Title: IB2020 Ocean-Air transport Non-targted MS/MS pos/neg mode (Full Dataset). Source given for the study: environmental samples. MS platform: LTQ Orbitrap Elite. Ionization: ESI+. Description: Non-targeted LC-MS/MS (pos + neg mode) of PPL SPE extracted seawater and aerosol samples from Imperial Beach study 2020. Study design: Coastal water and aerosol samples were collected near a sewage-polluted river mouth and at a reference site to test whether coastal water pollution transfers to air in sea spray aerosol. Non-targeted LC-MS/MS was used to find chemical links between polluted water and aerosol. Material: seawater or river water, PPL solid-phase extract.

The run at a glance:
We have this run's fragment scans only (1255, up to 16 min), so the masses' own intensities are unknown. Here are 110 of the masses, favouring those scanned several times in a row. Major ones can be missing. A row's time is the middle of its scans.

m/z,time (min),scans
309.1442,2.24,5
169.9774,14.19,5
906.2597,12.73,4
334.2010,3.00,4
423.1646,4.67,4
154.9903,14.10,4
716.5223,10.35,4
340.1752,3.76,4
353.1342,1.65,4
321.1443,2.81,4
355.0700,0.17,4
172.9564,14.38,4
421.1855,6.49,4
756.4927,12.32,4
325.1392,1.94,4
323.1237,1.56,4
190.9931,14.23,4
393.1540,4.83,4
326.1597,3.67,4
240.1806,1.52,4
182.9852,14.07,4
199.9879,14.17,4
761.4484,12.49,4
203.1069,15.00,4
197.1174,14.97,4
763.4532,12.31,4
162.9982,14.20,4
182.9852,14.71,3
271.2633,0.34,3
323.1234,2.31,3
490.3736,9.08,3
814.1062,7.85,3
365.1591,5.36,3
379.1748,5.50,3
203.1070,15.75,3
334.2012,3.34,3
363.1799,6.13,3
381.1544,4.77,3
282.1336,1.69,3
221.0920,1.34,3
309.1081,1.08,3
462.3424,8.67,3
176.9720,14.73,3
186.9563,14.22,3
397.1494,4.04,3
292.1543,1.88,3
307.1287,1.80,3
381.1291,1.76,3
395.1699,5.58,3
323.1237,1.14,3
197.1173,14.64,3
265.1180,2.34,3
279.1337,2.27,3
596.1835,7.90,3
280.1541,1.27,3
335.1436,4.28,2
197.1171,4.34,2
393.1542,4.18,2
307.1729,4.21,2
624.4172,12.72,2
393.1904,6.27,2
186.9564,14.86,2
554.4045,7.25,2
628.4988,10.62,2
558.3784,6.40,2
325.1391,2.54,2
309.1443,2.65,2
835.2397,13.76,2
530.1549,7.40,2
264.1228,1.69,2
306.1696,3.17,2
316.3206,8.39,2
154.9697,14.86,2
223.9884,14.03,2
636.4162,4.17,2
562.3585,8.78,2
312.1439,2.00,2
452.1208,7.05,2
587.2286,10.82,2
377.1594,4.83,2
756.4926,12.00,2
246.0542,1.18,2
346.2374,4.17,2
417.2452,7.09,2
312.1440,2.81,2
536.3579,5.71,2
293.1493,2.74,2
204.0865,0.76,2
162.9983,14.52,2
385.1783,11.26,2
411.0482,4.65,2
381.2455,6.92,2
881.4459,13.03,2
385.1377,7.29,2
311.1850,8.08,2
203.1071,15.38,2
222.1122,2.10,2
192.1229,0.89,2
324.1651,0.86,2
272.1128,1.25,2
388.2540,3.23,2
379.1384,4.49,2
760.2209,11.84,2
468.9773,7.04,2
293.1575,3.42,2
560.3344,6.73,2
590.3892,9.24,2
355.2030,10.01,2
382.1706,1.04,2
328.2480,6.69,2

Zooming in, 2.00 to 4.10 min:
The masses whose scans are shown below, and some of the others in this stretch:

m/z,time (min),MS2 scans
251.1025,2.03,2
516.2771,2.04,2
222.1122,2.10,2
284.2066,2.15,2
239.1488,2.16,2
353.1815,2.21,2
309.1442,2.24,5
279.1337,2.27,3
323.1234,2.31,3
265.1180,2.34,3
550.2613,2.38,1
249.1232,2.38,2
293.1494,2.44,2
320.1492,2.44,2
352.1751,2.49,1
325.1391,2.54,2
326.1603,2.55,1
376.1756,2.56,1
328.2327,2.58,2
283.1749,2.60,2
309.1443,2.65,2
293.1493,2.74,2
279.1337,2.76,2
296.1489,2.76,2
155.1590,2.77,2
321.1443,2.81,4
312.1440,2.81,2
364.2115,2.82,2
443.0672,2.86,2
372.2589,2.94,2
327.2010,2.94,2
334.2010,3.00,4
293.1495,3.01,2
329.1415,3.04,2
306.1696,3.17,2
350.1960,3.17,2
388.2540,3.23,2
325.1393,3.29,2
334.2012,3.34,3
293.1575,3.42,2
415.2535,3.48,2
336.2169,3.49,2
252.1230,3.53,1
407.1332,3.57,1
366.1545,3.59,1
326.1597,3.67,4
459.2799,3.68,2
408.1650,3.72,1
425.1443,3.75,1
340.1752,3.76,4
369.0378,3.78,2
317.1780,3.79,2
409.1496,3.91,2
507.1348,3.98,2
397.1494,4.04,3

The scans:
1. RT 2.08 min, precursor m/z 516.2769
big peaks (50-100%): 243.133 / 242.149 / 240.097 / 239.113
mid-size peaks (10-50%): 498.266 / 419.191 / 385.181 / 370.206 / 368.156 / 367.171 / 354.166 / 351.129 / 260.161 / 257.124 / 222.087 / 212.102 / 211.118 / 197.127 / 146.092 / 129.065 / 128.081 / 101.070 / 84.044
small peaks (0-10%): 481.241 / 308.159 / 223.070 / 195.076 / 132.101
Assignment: Likely formula C21H37N7O8 ([M+H]+, ion C21H38N7O8+).
Chance of each structure for C21H37N7O8 [M+H]+:
CC(C)CC(NC(=O)C(CCC(N)=O)NC(=O)C(CCC(N)=O)NC(=O)C(N)CCC(N)=O)C(=O)O (in silico), p=0.07
CCC(C)C(NC(=O)C(CCC(N)=O)NC(=O)C(CCC(N)=O)NC(=O)C(N)CCC(N)=O)C(=O)O (in silico), p=0.05
none of these, p=0.88
Fragment ions:
498.266 C21H36N7O7+ loss of H2O
419.191 C20H27N4O6+
385.181 C15H25N6O6+
370.206 C16H28N5O5+
368.156 C15H22N5O6+
367.171 C15H23N6O5+
351.129 C17H21NO7+•
308.159 C15H22N3O4+
260.161 C12H18N7+
257.124 C10H17N4O4+
243.133 C11H19N2O4+
242.149 C11H20N3O3+
240.097 C10H14N3O4+
239.113 C10H15N4O3+
223.070 C10H11N2O4+
222.087 C10H12N3O3+
212.102 C9H14N3O3+
211.118 C9H15N4O2+
197.127 C10H17N2O2+
195.076 C9H11N2O3+
146.092 C5H12N3O2+
132.101 C6H14NO2+
129.065 C5H9N2O2+
128.081 C5H10N3O+
101.070 C4H9N2O+
84.044 C4H6NO+

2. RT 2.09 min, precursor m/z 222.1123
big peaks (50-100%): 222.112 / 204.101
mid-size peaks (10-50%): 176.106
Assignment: Likely formula C12H15NO3 ([M+H]+, ion C12H16NO3+).
Fragment ions:
222.112 C12H16NO3+ precursor
204.101 C12H14NO2+ loss of H2O
176.106 C11H14NO+ loss of CH2O2

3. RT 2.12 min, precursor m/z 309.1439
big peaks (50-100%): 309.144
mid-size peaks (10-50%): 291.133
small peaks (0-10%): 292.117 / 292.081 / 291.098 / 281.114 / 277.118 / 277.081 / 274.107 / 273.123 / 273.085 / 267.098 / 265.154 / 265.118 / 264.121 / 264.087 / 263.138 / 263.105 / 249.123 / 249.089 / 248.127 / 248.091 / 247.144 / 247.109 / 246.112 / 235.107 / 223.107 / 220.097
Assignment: The ion is C15H21N2O5+.
Fragment ions:
309.144 C15H21N2O5+ precursor
292.117 C15H18NO5+ loss of NH3
291.133 C15H19N2O4+ loss of H2O
277.118 C14H17N2O4+ loss of CH4O
274.107 C15H16NO4+ loss of H2O + NH3
273.123 C15H17N2O3+ loss of 2 H2O
265.154 C14H21N2O3+ loss of CO2
265.118 C13H17N2O4+ loss of C2H4O
264.087 C13H14NO5+ loss of C2H7N
263.138 C14H19N2O3+ loss of CH2O2
249.123 C13H17N2O3+ loss of C2H4O2
248.127 C14H18NO3+ loss of CH3NO2
248.091 C13H14NO4+ loss of C2H7NO
246.112 C14H16NO3+ loss of CH5NO2
235.107 C12H15N2O3+ loss of C3H6O2
223.107 C11H15N2O3+ loss of C4H6O2
220.097 C12H14NO3+ loss of C3H7NO2

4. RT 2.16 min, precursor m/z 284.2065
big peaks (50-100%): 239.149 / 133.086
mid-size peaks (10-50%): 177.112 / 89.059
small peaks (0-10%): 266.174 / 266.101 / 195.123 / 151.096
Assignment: Likely formula C12H26O6 ([M+NH4]+, ion C12H30NO6+). Class: Organooxygen compounds.
Chance of each structure for C12H26O6 [M+NH4]+:
3,6,9,12,15-Pentaoxaheptadecan-1-ol, CCOCCOCCOCCOCCOCCO, p=0.51
none of these, p=0.49
Fragment ions:
239.149 C10H23O6+ loss of C2H7N
195.123 C8H19O5+ loss of C4H11NO
151.096 C6H15O4+
133.086 C6H13O3+
89.059 C4H9O2+

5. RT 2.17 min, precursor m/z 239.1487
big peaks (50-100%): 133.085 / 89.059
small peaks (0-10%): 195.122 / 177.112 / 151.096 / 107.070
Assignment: The ion is C10H23O6+. Class: Organooxygen compounds. Possibly formed in the source.
Fragment ions:
195.122 C8H19O5+ loss of C2H4O
177.112 C8H17O4+ loss of C2H6O2
151.096 C6H15O4+ loss of C4H8O2
133.085 C6H13O3+
107.070 C4H11O3+
89.059 C4H9O2+

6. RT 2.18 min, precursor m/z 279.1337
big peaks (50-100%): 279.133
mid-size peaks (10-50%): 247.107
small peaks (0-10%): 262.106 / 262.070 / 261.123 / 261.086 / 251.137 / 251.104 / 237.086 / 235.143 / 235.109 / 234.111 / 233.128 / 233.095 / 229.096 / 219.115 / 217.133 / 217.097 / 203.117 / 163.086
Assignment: The ion is C14H19N2O4+.
Fragment ions:
279.133 C14H19N2O4+ precursor
262.106 C14H16NO4+ loss of NH3
261.123 C14H17N2O3+ loss of H2O
247.107 C13H15N2O3+ loss of CH4O
237.086 C11H13N2O4+ loss of C3H6
235.143 C13H19N2O2+ loss of CO2
234.111 C13H16NO3+ loss of CH3NO
233.128 C13H17N2O2+ loss of CH2O2
229.096 C13H13N2O2+
217.133 C13H17N2O+ loss of CH2O3
217.097 C12H13N2O2+ loss of C2H6O2
203.117 C12H15N2O+ loss of C2H4O3
163.086 C9H11N2O+

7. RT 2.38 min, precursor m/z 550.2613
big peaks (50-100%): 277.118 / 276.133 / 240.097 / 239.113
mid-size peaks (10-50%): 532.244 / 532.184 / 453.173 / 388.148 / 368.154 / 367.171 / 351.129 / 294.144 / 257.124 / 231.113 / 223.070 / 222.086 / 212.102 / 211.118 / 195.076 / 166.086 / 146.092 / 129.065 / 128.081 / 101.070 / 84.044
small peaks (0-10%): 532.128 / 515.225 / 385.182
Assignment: Likely formula C24H35N7O8 ([M+H]+, ion C24H36N7O8+). Class: Polypeptides.
Chance of each structure for C24H35N7O8 [M+H]+:
NC(=O)CCC(N)C(=O)NC(CCC(N)=O)C(=O)NC(CCC(N)=O)C(=O)NC(Cc1ccccc1)C(=O)O (in silico), p=0.17
CC(NC(=O)CN)C(=O)NC(CCC(N)=O)C(=O)NC(CCC(N)=O)C(=O)NC(Cc1ccccc1)C(=O)O (in silico), p=0.03
none of these, p=0.80
Fragment ions:
515.225 C24H31N6O7+ loss of H2O + NH3
453.173 C21H23N7O5+•
388.148 C19H22N3O6+
385.182 C15H25N6O6+
367.171 C15H23N6O5+
351.129 C15H19N4O6+
294.144 C14H20N3O4+
276.133 C14H18N3O3+
257.124 C10H17N4O4+
240.097 C10H14N3O4+
239.113 C10H15N4O3+
231.113 C13H15N2O2+
223.070 C10H11N2O4+
222.086 C10H12N3O3+
212.102 C9H14N3O3+
211.118 C9H15N4O2+
195.076 C9H11N2O3+
166.086 C9H12NO2+
146.092 C5H12N3O2+
129.065 C5H9N2O2+
128.081 C5H10N3O+
101.070 C4H9N2O+
84.044 C4H6NO+

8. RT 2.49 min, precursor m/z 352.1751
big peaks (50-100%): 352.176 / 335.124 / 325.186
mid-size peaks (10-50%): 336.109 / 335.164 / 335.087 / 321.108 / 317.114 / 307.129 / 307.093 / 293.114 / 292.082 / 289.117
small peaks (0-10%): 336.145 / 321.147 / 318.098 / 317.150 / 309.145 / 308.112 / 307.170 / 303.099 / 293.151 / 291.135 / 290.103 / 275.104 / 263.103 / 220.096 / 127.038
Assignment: Likely metal adduct ion.

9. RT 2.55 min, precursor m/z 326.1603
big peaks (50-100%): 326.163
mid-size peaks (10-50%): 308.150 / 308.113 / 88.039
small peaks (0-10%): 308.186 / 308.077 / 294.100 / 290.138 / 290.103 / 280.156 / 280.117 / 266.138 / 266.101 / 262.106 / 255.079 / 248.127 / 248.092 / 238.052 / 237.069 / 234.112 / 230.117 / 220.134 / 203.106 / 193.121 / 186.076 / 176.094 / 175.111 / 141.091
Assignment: Neutral losses: 2 H2O to 290.138, C2H6O to 280.117, C2H4O2 to 266.138. Low-mass fragments fit 141.091 C8H13O2+, 88.039 C3H6NO2+. No formula scored well. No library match.

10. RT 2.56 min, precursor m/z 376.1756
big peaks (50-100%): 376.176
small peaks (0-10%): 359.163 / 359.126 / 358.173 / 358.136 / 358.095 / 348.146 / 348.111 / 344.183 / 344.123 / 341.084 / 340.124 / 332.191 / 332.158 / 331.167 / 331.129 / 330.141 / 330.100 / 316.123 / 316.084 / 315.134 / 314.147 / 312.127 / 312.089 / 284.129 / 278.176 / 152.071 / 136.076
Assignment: Low-mass fragments fit 136.076 C8H10NO+. No formula scored well. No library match.

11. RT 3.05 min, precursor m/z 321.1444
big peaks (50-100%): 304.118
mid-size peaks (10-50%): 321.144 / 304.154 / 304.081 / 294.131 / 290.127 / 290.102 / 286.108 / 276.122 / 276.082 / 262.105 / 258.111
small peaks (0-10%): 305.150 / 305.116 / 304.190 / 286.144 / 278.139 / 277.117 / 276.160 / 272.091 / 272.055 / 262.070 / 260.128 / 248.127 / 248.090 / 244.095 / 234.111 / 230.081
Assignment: Tentative composition C16H21N2O5+.
Fragment ions:
321.144 C16H21N2O5+ precursor
304.118 C16H18NO5+ loss of NH3
290.102 C15H16NO5+ loss of CH5N
278.139 C15H20NO4+ loss of HNCO
277.117 C14H17N2O4+ loss of C2H4O
276.122 C15H18NO4+ loss of CH3NO
272.091 C15H14NO4+
262.070 C13H12NO5+ loss of C3H9N
258.111 C15H16NO3+ loss of CH5NO2
248.127 C14H18NO3+ loss of C2H3NO2
244.095 C14H14NO3+ loss of C2H7NO2
234.111 C13H16NO3+ loss of C3H5NO2
230.081 C13H12NO3+ loss of C3H9NO2

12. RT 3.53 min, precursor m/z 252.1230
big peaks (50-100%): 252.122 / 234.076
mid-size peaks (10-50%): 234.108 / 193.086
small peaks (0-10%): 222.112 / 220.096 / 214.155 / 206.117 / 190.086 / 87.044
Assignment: Tentative composition C13H18NO4+.

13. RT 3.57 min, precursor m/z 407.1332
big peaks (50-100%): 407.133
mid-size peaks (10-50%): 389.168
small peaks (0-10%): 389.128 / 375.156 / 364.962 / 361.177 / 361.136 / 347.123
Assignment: Tentative composition C20H23O9+. Another ion of the same compound would help confirm this.

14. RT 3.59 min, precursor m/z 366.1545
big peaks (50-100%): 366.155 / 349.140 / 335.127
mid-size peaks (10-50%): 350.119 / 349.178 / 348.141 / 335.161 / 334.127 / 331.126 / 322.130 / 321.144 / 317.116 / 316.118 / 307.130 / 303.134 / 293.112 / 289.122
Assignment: Tentative composition C18H24NO7+. This spectrum alone may not be enough to confirm it.

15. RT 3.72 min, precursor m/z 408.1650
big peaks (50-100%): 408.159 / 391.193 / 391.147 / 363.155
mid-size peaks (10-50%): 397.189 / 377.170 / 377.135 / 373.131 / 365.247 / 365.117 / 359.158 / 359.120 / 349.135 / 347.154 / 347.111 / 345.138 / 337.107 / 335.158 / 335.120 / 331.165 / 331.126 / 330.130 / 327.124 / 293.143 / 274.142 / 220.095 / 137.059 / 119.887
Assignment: Tentative composition C20H26NO8+. Another ion of the same compound would help confirm this.

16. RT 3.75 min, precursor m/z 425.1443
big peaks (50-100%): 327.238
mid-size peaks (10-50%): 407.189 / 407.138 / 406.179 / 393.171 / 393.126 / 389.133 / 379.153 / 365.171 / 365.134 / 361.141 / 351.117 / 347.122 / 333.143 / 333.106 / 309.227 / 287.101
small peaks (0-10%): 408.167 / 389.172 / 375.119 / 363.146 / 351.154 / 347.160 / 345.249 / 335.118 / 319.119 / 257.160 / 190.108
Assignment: No formula scored well. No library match.

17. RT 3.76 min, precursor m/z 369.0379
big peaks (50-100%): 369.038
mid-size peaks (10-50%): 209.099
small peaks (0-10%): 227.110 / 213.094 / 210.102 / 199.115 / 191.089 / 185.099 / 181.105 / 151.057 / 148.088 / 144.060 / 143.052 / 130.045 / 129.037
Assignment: Formula candidates: C16H18O4PS2+, score 0.41; C17H18ClO3S2+, score 0.09. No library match.

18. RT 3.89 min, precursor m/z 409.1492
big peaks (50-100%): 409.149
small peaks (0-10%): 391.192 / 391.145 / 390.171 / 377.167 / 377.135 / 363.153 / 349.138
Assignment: The ion is C20H25O9+. This scan alone may not settle the call.

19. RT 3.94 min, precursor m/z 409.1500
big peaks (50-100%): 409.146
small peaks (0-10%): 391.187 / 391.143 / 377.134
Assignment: Tentative composition C20H25O9+. This scan alone may not settle the call.

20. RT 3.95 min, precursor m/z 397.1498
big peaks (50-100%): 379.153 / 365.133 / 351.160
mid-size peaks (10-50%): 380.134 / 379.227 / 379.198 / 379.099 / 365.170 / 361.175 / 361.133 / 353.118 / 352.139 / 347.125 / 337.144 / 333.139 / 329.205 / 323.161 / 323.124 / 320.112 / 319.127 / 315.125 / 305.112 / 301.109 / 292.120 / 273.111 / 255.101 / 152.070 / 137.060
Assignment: Low-mass fragments fit 152.070 C8H10NO2+. No formula scored well. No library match.

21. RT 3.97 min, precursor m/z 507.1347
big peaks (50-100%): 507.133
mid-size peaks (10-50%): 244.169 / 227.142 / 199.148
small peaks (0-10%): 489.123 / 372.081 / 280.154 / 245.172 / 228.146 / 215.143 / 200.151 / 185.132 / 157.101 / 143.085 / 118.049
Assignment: Neutral losses: H2O to 489.123. Low-mass fragments fit 157.101 C12H13+, 143.085 C11H11+, 118.049 C4H8NO3+. No formula scored well. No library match.

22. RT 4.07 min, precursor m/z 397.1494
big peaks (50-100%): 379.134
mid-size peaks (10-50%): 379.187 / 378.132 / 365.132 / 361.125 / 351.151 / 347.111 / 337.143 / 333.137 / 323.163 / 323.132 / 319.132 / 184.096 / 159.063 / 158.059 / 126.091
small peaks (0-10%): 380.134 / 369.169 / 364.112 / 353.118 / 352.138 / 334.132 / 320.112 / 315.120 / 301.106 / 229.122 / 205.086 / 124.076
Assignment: Low-mass fragments fit 126.091 C7H12NO+, 124.076 C7H10NO+. No formula scored well. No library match.

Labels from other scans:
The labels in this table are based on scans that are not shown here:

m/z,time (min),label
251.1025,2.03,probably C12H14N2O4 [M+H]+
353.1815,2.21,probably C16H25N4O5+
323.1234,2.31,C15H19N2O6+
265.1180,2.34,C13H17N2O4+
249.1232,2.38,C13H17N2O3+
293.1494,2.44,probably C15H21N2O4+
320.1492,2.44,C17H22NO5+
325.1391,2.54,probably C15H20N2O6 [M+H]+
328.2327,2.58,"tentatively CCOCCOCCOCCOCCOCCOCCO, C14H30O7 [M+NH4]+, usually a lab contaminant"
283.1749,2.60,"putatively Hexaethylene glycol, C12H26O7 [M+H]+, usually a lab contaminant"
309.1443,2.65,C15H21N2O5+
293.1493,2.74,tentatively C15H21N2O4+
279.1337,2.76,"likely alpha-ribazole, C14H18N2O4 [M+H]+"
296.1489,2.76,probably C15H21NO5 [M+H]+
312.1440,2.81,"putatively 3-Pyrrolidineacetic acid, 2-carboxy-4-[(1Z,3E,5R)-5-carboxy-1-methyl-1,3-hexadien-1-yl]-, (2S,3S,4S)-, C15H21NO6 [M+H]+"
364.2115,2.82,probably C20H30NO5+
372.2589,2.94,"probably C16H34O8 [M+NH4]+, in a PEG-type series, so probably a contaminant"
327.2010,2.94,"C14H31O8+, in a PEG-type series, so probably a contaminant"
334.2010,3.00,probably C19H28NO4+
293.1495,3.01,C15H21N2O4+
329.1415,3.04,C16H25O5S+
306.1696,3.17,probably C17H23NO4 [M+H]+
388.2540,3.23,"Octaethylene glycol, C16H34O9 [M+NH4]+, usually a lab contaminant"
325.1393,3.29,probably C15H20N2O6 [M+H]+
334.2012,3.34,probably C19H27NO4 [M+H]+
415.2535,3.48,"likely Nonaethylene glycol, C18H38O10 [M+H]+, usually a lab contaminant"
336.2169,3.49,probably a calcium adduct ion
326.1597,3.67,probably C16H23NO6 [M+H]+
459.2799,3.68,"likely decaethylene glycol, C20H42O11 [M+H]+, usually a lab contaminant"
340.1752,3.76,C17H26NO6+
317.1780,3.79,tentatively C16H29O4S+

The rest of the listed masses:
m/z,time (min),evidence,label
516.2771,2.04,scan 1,probably C21H37N7O8 [M+H]+
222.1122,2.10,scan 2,probably C12H15NO3 [M+H]+
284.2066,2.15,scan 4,"probably C12H26O6 [M+NH4]+, in a PEG-type series, so probably a contaminant"
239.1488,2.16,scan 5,"C10H23O6+, in a PEG-type series, so probably a contaminant"
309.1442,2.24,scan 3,C15H21N2O5+
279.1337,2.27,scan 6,C14H19N2O4+
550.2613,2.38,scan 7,probably C24H35N7O8 [M+H]+
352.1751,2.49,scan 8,probably a metal adduct ion
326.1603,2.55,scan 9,unlabelled
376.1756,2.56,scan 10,unlabelled
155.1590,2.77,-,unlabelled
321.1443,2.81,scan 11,tentatively C16H21N2O5+
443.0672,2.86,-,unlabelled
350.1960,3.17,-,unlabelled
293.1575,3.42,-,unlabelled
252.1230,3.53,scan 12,tentatively C13H18NO4+
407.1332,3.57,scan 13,tentatively C20H23O9+
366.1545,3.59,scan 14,tentatively C18H24NO7+
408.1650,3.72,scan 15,tentatively C20H26NO8+
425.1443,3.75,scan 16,unlabelled
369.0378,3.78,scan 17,unlabelled
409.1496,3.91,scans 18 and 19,probably C20H25O9+
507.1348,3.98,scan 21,unlabelled
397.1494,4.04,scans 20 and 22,unlabelled